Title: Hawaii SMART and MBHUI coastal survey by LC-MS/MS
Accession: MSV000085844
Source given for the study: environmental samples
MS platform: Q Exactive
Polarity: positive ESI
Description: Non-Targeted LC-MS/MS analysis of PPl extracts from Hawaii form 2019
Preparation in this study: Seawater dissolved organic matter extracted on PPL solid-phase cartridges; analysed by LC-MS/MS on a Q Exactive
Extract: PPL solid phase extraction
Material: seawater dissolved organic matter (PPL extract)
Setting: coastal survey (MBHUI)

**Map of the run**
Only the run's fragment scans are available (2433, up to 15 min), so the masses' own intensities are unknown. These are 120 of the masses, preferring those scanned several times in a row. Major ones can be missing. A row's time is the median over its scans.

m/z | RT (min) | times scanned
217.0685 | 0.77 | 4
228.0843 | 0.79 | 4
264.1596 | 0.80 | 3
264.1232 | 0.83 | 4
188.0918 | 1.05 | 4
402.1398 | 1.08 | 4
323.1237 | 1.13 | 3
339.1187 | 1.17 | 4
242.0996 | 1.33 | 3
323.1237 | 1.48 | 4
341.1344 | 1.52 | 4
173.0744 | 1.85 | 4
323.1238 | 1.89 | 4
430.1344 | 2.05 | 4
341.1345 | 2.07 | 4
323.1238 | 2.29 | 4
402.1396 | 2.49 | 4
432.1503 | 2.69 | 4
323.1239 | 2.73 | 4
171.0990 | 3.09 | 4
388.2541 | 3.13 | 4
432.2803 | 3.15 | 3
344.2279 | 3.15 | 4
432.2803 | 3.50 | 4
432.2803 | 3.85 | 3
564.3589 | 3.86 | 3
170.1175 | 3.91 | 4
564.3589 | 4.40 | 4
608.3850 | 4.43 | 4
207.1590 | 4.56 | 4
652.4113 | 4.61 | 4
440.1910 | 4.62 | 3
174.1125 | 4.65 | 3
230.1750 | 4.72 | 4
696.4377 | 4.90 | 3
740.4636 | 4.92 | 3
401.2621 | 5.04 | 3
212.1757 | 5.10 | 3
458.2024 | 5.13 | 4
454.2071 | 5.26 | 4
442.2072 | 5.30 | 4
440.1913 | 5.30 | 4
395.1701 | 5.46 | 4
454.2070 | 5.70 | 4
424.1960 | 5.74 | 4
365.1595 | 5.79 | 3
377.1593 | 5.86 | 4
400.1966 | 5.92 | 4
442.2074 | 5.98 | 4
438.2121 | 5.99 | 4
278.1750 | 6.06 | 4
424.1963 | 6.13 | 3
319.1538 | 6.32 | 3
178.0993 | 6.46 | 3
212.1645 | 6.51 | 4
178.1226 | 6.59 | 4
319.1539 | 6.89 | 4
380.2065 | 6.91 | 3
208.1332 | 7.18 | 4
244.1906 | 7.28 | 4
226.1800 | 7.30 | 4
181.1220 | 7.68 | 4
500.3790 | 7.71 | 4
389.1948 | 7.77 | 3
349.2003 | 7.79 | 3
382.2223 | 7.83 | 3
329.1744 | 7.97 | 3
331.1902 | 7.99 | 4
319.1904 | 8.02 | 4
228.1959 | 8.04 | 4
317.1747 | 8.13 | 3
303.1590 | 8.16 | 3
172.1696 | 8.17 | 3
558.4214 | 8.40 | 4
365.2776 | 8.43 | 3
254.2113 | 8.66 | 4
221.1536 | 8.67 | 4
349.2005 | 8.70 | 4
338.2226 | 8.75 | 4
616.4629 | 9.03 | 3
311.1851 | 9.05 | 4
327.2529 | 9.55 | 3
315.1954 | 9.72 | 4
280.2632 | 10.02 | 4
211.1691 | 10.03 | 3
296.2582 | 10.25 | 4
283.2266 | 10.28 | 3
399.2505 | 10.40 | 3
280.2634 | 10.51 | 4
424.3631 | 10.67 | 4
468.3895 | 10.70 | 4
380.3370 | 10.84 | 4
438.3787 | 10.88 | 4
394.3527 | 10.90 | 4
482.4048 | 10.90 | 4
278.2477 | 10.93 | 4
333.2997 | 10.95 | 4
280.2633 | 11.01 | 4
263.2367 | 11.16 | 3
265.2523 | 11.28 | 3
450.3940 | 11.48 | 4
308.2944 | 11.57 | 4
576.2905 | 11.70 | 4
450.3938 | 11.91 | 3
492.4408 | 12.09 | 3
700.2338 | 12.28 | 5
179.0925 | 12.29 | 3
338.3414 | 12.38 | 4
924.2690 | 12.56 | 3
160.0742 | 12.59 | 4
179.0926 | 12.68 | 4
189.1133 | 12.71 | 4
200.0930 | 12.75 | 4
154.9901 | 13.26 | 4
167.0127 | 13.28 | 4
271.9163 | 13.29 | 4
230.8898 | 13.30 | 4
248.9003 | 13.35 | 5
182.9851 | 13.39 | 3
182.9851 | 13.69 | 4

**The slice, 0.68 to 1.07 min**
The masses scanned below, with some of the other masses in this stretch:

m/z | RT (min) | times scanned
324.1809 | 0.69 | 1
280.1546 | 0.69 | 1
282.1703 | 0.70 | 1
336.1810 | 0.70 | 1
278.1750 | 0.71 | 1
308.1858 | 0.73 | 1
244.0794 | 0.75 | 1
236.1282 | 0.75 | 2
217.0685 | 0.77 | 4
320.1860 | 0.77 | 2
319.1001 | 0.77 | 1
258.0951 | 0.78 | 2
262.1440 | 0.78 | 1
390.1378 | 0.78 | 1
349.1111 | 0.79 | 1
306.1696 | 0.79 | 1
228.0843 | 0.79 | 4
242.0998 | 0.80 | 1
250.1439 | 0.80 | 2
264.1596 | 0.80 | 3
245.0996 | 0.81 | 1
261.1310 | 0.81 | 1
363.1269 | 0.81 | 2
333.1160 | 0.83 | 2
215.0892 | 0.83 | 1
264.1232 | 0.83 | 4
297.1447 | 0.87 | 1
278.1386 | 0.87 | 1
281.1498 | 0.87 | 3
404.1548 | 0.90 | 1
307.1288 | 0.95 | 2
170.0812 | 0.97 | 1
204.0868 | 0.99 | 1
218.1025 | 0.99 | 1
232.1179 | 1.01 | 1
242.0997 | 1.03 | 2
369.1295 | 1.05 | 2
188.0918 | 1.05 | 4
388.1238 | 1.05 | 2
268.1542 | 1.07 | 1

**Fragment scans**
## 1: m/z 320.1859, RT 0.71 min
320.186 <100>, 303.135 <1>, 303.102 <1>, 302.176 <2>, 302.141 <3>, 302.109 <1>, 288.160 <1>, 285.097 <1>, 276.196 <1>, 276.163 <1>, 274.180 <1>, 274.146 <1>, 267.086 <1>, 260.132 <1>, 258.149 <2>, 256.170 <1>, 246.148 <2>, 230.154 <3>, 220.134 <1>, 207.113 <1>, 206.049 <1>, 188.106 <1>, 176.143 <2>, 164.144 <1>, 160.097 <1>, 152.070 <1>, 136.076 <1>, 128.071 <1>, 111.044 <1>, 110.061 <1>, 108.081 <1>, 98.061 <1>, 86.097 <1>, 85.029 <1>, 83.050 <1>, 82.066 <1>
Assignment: Mass differences fit H2O to 302.176, CH4O to 288.160, CH2O2 to 274.180, C2H6O to 274.146. By mass alone: 164.144 C11H18N+, 160.097 C7H14NO3+, 136.076 C8H10NO+, 128.071 C6H10NO2+, 111.044 C6H7O2+, 110.061 C6H8NO+, 108.081 C7H10N+, 98.061 C5H8NO+, 86.097 C5H12N+, 85.029 C4H5O2+, 83.050 C5H7O+, 82.066 C5H8N+. Often a marker: 136.076 (tyrosine immonium), 86.097 (leucine or isoleucine immonium); isomers are possible.

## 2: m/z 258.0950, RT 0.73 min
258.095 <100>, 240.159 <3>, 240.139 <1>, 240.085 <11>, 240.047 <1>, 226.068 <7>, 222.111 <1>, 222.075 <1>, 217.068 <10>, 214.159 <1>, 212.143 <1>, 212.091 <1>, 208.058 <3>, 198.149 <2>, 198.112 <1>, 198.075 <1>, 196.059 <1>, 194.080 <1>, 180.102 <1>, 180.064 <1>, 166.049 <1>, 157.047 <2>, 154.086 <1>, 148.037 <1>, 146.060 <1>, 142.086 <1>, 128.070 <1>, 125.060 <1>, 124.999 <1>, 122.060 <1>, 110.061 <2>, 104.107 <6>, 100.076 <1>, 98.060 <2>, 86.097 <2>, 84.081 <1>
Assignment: Mass differences fit H2O to 240.085, 2 H2O to 222.075, CH2O2 to 212.091, C2H4O2 to 198.075. By mass alone: 122.060 C7H8NO+, 104.107 C5H14NO+, 100.076 C5H10NO+, 98.060 C5H8NO+, 86.097 C5H12N+, 84.081 C5H10N+. Often a marker: 104.107 (choline), 86.097 (leucine or isoleucine immonium); isomers are possible.

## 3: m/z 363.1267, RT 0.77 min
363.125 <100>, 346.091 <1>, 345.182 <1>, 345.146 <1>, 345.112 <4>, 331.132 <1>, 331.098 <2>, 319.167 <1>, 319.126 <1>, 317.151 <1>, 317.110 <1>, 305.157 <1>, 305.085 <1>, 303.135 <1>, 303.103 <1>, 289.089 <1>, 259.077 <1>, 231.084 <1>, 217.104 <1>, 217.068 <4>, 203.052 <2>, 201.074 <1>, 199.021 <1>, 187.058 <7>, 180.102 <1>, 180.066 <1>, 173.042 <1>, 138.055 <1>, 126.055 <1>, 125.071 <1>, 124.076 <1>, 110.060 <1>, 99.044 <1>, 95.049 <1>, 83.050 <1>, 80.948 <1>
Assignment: Probably not a sample metabolite as such: calcium adduct ion, CaC13H27N2O5S+. (p = 0.54)

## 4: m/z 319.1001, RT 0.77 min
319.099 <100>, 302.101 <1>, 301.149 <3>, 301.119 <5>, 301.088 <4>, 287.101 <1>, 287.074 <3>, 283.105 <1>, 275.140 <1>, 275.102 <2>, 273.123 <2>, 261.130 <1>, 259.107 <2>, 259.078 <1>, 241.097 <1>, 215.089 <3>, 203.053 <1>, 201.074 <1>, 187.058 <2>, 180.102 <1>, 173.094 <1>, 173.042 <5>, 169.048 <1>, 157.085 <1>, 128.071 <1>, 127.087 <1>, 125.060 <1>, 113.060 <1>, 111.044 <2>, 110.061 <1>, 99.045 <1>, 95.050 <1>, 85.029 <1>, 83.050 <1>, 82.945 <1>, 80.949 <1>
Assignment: Likely formula C11H20O9 ([M+Na]+, ion C11H20NaO9+).

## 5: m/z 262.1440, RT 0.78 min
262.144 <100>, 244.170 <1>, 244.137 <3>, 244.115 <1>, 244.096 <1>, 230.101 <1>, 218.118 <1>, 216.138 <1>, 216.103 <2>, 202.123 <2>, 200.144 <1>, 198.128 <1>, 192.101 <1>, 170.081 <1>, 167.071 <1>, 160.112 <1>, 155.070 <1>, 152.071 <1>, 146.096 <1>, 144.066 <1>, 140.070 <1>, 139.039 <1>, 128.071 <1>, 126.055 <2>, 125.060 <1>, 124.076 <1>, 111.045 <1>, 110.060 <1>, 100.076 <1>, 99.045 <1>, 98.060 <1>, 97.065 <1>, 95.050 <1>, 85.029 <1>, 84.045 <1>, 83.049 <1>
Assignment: Ion formula probably C15H20NO3+. (p = 0.83).
Assigned peaks: 262.144: C15H20NO3+ (precursor); 218.118: C13H16NO2+ loss of C2H4O; 216.138: C14H18NO+ loss of CH2O2; 216.103: C13H14NO2+ loss of C2H6O; 202.123: C13H16NO+ loss of C2H4O2; 200.144: C14H18N+ loss of CH2O3; 198.128: C14H16N+ loss of CH2O2 + H2O; 170.081: C8H12NO3+ loss of C7H8; 167.071: C9H11O3+ loss of C6H9N; 160.112: C11H14N+; 155.070: C8H11O3+; 152.071: C8H10NO2+; 146.096: C10H12N+; 144.066: C6H10NO3+; 140.070: C7H10NO2+; 139.039: C7H7O3+; 128.071: C6H10NO2+; 126.055: C6H8NO2+; 125.060: C7H9O2+; 124.076: C7H10NO+; 111.045: C6H7O2+; 110.060: C6H8NO+; 100.076: C5H10NO+; 99.045: C5H7O2+; 98.060: C5H8NO+; 97.065: C6H9O+; 95.050: C6H7O+; 85.029: C4H5O2+; 84.045: C4H6NO+; 83.049: C5H7O+

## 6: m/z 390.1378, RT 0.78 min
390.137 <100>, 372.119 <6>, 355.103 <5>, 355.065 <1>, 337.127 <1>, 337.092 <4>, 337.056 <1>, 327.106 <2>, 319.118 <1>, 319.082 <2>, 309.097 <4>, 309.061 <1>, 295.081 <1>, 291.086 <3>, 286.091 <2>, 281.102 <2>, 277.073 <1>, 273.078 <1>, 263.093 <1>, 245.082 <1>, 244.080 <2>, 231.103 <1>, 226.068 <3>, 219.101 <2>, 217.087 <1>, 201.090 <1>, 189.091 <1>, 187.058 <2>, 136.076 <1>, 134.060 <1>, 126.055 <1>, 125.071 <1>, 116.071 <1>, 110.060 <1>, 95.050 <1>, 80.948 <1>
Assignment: Mass differences fit H2O + NH3 to 355.103, C6H10O4 to 244.080. By mass alone: 136.076 C8H10NO+, 134.060 C8H8NO+, 126.055 C6H8NO2+, 125.071 C6H9N2O+, 116.071 C5H10NO2+, 110.060 C6H8NO+, 95.050 C6H7O+. Often a marker: 136.076 (tyrosine immonium); isomers are possible.

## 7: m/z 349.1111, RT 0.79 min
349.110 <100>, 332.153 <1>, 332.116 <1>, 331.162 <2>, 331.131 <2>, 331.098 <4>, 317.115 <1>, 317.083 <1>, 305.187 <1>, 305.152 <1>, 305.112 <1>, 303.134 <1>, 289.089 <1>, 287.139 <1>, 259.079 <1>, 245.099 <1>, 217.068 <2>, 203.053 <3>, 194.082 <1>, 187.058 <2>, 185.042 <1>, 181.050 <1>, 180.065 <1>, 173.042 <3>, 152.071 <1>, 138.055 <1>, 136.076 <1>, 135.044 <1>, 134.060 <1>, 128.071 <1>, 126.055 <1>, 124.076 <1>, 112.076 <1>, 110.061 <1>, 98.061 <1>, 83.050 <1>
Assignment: By mass alone: 152.071 C8H10NO2+, 136.076 C8H10NO+, 128.071 C6H10NO2+, 126.055 C6H8NO2+, 124.076 C7H10NO+, 112.076 C6H10NO+, 110.061 C6H8NO+, 98.061 C5H8NO+, 83.050 C5H7O+. Often a marker: 136.076 (tyrosine immonium); isomers are possible.

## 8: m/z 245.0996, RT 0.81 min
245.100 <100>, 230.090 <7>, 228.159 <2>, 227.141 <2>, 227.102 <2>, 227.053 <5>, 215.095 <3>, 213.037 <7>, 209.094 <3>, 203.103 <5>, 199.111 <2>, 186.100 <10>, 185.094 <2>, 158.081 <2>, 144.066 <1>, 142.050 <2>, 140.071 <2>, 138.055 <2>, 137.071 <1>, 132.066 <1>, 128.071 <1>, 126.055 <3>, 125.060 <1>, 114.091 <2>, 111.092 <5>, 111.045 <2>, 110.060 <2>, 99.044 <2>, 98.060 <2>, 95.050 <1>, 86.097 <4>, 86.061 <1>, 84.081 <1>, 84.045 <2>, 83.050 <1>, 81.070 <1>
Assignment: By mass alone: 140.071 C7H10NO2+, 138.055 C7H8NO2+, 137.071 C7H9N2O+, 128.071 C6H10NO2+, 126.055 C6H8NO2+, 114.091 C6H12NO+, 111.092 C6H11N2+, 110.060 C6H8NO+, 98.060 C5H8NO+, 95.050 C6H7O+, 86.097 C5H12N+, 84.081 C5H10N+, 84.045 C4H6NO+, 83.050 C5H7O+, 81.070 C6H9+. Often a marker: 86.097 (leucine or isoleucine immonium), 84.045 (glutamate or glutamine fragment); isomers are possible.

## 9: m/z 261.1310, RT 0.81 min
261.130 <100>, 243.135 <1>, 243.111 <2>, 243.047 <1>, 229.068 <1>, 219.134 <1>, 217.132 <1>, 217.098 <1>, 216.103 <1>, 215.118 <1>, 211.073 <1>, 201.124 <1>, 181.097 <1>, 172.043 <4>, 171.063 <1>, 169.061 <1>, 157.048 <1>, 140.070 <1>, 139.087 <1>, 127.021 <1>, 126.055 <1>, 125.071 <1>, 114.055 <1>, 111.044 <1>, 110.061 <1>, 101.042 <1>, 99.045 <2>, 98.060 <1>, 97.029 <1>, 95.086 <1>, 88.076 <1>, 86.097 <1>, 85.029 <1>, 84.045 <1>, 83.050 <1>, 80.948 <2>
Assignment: By mass alone: 126.055 C6H8NO2+, 125.071 C6H9N2O+, 114.055 C5H8NO2+, 110.061 C6H8NO+, 98.060 C5H8NO+, 95.086 C7H11+, 88.076 C4H10NO+, 86.097 C5H12N+, 84.045 C4H6NO+, 83.050 C5H7O+. Often a marker: 86.097 (leucine or isoleucine immonium), 84.045 (glutamate or glutamine fragment); isomers are possible.

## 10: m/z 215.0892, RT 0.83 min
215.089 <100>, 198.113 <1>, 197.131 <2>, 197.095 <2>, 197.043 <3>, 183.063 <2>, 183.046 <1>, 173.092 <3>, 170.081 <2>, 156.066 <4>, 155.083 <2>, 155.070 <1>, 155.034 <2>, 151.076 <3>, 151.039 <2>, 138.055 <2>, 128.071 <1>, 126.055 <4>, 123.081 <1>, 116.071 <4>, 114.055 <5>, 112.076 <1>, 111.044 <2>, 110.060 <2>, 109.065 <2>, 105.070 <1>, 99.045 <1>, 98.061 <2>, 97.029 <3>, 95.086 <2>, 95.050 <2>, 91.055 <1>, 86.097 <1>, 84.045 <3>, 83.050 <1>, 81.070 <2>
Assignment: Mass differences fit CH4O to 183.063. By mass alone: 173.092 C7H13N2O3+, 170.081 C8H12NO3+, 138.055 C7H8NO2+, 112.076 C6H10NO+, 110.060 C6H8NO+, 105.070 C8H9+, 98.061 C5H8NO+, 91.055 C7H7+, 84.045 C4H6NO+. Often a marker: 91.055 (benzyl or tropylium), 84.045 (glutamate or glutamine fragment); isomers are possible.

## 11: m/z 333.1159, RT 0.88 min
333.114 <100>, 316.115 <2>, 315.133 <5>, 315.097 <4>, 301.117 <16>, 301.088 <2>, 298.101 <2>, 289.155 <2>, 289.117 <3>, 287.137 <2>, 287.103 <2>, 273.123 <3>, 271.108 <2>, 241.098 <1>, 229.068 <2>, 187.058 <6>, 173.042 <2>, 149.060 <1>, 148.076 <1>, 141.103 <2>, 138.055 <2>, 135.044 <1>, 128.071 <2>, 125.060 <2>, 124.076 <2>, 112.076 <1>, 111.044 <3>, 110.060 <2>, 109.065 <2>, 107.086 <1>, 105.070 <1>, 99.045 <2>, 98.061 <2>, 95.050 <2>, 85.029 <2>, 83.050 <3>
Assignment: Mass differences fit C6H10O4 to 187.058. By mass alone: 141.103 C7H13N2O+, 138.055 C7H8NO2+, 128.071 C6H10NO2+, 125.060 C7H9O2+, 124.076 C7H10NO+, 112.076 C6H10NO+, 111.044 C6H7O2+, 110.060 C6H8NO+, 109.065 C7H9O+, 107.086 C8H11+, 105.070 C8H9+, 99.045 C5H7O2+, 98.061 C5H8NO+, 95.050 C6H7O+, 85.029 C4H5O2+, 83.050 C5H7O+.

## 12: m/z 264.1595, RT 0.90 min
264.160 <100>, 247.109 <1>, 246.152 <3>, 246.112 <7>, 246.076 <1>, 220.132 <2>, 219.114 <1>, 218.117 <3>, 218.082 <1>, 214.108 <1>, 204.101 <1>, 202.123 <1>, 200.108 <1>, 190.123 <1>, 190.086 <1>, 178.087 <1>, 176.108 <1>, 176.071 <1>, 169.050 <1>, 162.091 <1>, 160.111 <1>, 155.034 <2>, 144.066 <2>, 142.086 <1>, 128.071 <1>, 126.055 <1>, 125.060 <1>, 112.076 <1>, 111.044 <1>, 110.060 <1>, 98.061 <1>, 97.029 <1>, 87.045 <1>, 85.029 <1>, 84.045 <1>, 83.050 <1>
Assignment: Ion formula probably C15H22NO3+.

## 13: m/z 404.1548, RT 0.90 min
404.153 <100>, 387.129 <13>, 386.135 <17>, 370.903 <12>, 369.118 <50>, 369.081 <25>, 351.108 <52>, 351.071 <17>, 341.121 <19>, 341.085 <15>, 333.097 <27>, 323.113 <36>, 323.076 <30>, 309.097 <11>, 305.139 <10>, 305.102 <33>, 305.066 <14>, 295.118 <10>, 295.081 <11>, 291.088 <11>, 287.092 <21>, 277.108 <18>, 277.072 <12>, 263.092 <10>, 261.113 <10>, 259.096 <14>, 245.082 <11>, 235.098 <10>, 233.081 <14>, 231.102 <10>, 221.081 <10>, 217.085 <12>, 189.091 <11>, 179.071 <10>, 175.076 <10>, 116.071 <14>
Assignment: Mass differences fit NH3 to 387.129. By mass alone: 116.071 C5H10NO2+.

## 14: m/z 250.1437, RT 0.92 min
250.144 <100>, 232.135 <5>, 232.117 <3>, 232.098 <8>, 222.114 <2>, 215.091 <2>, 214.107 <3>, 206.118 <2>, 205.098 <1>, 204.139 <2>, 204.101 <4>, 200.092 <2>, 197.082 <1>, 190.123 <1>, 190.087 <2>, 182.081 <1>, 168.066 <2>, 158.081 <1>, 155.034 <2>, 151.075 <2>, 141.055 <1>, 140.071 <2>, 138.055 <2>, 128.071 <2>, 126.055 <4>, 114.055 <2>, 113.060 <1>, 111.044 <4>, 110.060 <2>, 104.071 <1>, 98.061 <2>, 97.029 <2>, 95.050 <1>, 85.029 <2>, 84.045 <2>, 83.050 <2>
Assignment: Ion formula probably C14H20NO3+. (p = 0.86).
Assigned peaks: 250.144: C14H20NO3+ (precursor); 232.135: C14H18NO2+ loss of H2O; 222.114: C12H16NO3+ loss of C2H4; 206.118: C12H16NO2+ loss of C2H4O; 204.139: C13H18NO+ loss of CH2O2; 190.123: C12H16NO+ loss of C2H4O2; 190.087: C11H12NO2+ loss of C3H8O; 182.081: C9H12NO3+ loss of C5H8; 168.066: C8H10NO3+ loss of C6H10; 158.081: C7H12NO3+ loss of C7H8; 151.075: C9H11O2+ loss of C5H9NO; 141.055: C7H9O3+; 140.071: C7H10NO2+; 138.055: C7H8NO2+; 128.071: C6H10NO2+; 126.055: C6H8NO2+; 114.055: C5H8NO2+; 113.060: C6H9O2+; 111.044: C6H7O2+; 110.060: C6H8NO+; 104.071: C4H10NO2+; 98.061: C5H8NO+; 97.029: C5H5O2+; 95.050: C6H7O+; 85.029: C4H5O2+; 84.045: C4H6NO+; 83.050: C5H7O+

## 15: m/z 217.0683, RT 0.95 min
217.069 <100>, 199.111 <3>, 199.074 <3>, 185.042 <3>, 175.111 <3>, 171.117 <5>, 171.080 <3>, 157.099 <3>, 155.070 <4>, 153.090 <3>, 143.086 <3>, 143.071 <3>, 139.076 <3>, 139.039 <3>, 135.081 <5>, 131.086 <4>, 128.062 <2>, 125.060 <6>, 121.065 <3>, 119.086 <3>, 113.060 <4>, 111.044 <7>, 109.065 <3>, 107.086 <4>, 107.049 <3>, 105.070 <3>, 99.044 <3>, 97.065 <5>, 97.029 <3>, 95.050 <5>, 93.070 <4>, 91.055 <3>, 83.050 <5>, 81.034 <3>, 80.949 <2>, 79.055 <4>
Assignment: Likely inorganic or metal-containing ion. This scan alone may not settle the call. (p = 0.78)

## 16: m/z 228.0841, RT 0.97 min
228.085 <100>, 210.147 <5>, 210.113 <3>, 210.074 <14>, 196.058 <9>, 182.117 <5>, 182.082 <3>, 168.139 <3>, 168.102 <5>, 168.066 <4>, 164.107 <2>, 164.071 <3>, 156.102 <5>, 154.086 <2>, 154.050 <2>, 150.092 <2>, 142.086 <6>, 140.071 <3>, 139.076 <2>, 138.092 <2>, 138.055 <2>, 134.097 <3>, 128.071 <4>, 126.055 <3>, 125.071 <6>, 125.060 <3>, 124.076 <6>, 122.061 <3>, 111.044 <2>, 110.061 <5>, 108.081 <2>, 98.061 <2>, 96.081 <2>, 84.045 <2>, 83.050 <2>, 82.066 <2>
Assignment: Likely formula C8H15NO5 ([M+Na]+, ion C8H15NNaO5+). This scan alone may not settle the call. (p = 0.73).
Assigned peaks: 228.085: C8H15NNaO5+ (precursor); 210.074: C8H13NNaO4+ loss of H2O; 196.058: C7H11NNaO4+ loss of CH4O; 168.066: C8H10NO3+; 154.086: C8H12NO2+; 154.050: C7H8NO3+; 142.086: C7H12NO2+ loss of CH3NaO3; 140.071: C7H10NO2+; 139.076: C8H11O2+; 138.055: C7H8NO2+; 128.071: C6H10NO2+; 126.055: C6H8NO2+; 125.060: C7H9O2+; 124.076: C7H10NO+; 122.061: C7H8NO+; 111.044: C6H7O2+; 110.061: C6H8NO+; 108.081: C7H10N+; 98.061: C5H8NO+; 96.081: C6H10N+; 84.045: C4H6NO+; 83.050: C5H7O+; 82.066: C5H8N+

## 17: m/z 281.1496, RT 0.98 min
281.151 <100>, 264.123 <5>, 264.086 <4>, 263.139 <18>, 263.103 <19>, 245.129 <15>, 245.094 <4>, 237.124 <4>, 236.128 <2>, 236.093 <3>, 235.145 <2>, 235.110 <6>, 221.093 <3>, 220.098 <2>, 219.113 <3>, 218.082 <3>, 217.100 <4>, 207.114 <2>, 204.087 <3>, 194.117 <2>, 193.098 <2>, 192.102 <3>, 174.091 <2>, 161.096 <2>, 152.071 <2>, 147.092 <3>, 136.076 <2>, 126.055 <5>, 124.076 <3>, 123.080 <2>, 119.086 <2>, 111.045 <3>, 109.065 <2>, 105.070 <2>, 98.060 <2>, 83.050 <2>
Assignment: Composition C14H21N2O4+; not identified further. (p = 0.95).
Assigned peaks: 281.151: C14H21N2O4+ (precursor); 263.139: C14H19N2O3+ loss of H2O; 245.129: C14H17N2O2+ loss of 2 H2O; 237.124: C12H17N2O3+ loss of C2H4O; 236.128: C13H18NO3+ loss of CH3NO; 236.093: C12H14NO4+ loss of C2H7N; 235.145: C13H19N2O2+ loss of CH2O2; 221.093: C11H13N2O3+ loss of C3H8O; 220.098: C12H14NO3+ loss of C2H7NO; 219.113: C12H15N2O2+ loss of C2H6O2; 218.082: C12H12NO3+; 207.114: C11H15N2O2+ loss of C3H6O2; 193.098: C10H13N2O2+ loss of C4H8O2; 192.102: C11H14NO2+ loss of C3H7NO2; 174.091: C11H12NO+; 161.096: C11H13O+; 152.071: C8H10NO2+; 147.092: C9H11N2+; 136.076: C8H10NO+; 126.055: C6H8NO2+; 124.076: C7H10NO+; 123.080: C8H11O+; 119.086: C9H11+; 111.045: C6H7O2+; 109.065: C7H9O+; 105.070: C8H9+; 98.060: C5H8NO+; 83.050: C5H7O+

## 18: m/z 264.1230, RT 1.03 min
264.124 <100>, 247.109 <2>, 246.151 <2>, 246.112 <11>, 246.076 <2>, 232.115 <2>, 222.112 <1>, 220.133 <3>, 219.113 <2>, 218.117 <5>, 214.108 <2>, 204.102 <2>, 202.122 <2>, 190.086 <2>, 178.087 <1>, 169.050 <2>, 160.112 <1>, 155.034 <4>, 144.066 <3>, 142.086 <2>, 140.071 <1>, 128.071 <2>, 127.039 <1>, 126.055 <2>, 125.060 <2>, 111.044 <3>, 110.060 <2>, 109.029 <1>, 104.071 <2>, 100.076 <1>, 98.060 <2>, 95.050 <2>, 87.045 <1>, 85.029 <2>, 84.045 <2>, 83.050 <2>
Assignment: Composition C14H18NO4+; not identified further. (p = 0.99).
Assigned peaks: 264.124: C14H18NO4+ (precursor); 222.112: C12H16NO3+ loss of C2H2O; 214.108: C10H16NO4+ loss of C4H2; 204.102: C12H14NO2+ loss of C2H4O2; 202.122: C13H16NO+ loss of CH2O3; 190.086: C11H12NO2+ loss of C3H6O2; 178.087: C10H12NO2+ loss of C4H6O2; 169.050: C8H9O4+ loss of C6H9N; 160.112: C11H14N+; 155.034: C7H7O4+; 144.066: C6H10NO3+; 142.086: C7H12NO2+; 140.071: C7H10NO2+; 128.071: C6H10NO2+; 127.039: C6H7O3+; 126.055: C6H8NO2+; 125.060: C7H9O2+; 111.044: C6H7O2+; 110.060: C6H8NO+; 109.029: C6H5O2+; 104.071: C4H10NO2+; 100.076: C5H10NO+; 98.060: C5H8NO+; 95.050: C6H7O+; 87.045: C4H7O2+; 85.029: C4H5O2+; 84.045: C4H6NO+; 83.050: C5H7O+

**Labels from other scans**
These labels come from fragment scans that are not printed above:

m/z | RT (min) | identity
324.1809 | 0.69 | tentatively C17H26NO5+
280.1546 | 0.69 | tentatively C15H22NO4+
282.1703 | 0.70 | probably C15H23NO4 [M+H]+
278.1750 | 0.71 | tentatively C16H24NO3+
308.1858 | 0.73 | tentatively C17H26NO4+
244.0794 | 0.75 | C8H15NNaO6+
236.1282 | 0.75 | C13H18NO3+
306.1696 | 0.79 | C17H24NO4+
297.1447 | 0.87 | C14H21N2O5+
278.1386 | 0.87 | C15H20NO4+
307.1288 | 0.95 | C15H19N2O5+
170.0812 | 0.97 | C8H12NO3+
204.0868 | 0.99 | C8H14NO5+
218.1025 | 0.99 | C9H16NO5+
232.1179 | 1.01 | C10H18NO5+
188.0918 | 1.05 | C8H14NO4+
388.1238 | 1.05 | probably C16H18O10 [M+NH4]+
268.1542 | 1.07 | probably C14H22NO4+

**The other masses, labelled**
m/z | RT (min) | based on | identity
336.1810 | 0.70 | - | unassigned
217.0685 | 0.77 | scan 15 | probably an inorganic or metal-containing ion
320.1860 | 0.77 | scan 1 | unassigned
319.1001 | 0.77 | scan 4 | probably C11H20O9 [M+Na]+
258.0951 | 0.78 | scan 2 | unassigned
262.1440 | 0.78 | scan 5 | tentatively C15H20NO3+
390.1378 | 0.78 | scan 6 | unassigned
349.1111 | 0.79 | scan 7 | unassigned
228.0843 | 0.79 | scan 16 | probably C8H15NO5 [M+Na]+
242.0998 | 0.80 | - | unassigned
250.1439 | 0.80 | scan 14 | tentatively C14H20NO3+
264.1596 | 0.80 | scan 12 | tentatively C15H22NO3+
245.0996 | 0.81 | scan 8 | unassigned
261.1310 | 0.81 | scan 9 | unassigned
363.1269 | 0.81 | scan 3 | probably a calcium adduct ion
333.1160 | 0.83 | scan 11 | unassigned
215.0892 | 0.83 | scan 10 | unassigned
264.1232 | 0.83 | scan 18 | C14H18NO4+
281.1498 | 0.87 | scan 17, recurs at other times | C14H21N2O4+ (perhaps background, or a peak's tail)
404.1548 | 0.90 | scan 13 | unassigned
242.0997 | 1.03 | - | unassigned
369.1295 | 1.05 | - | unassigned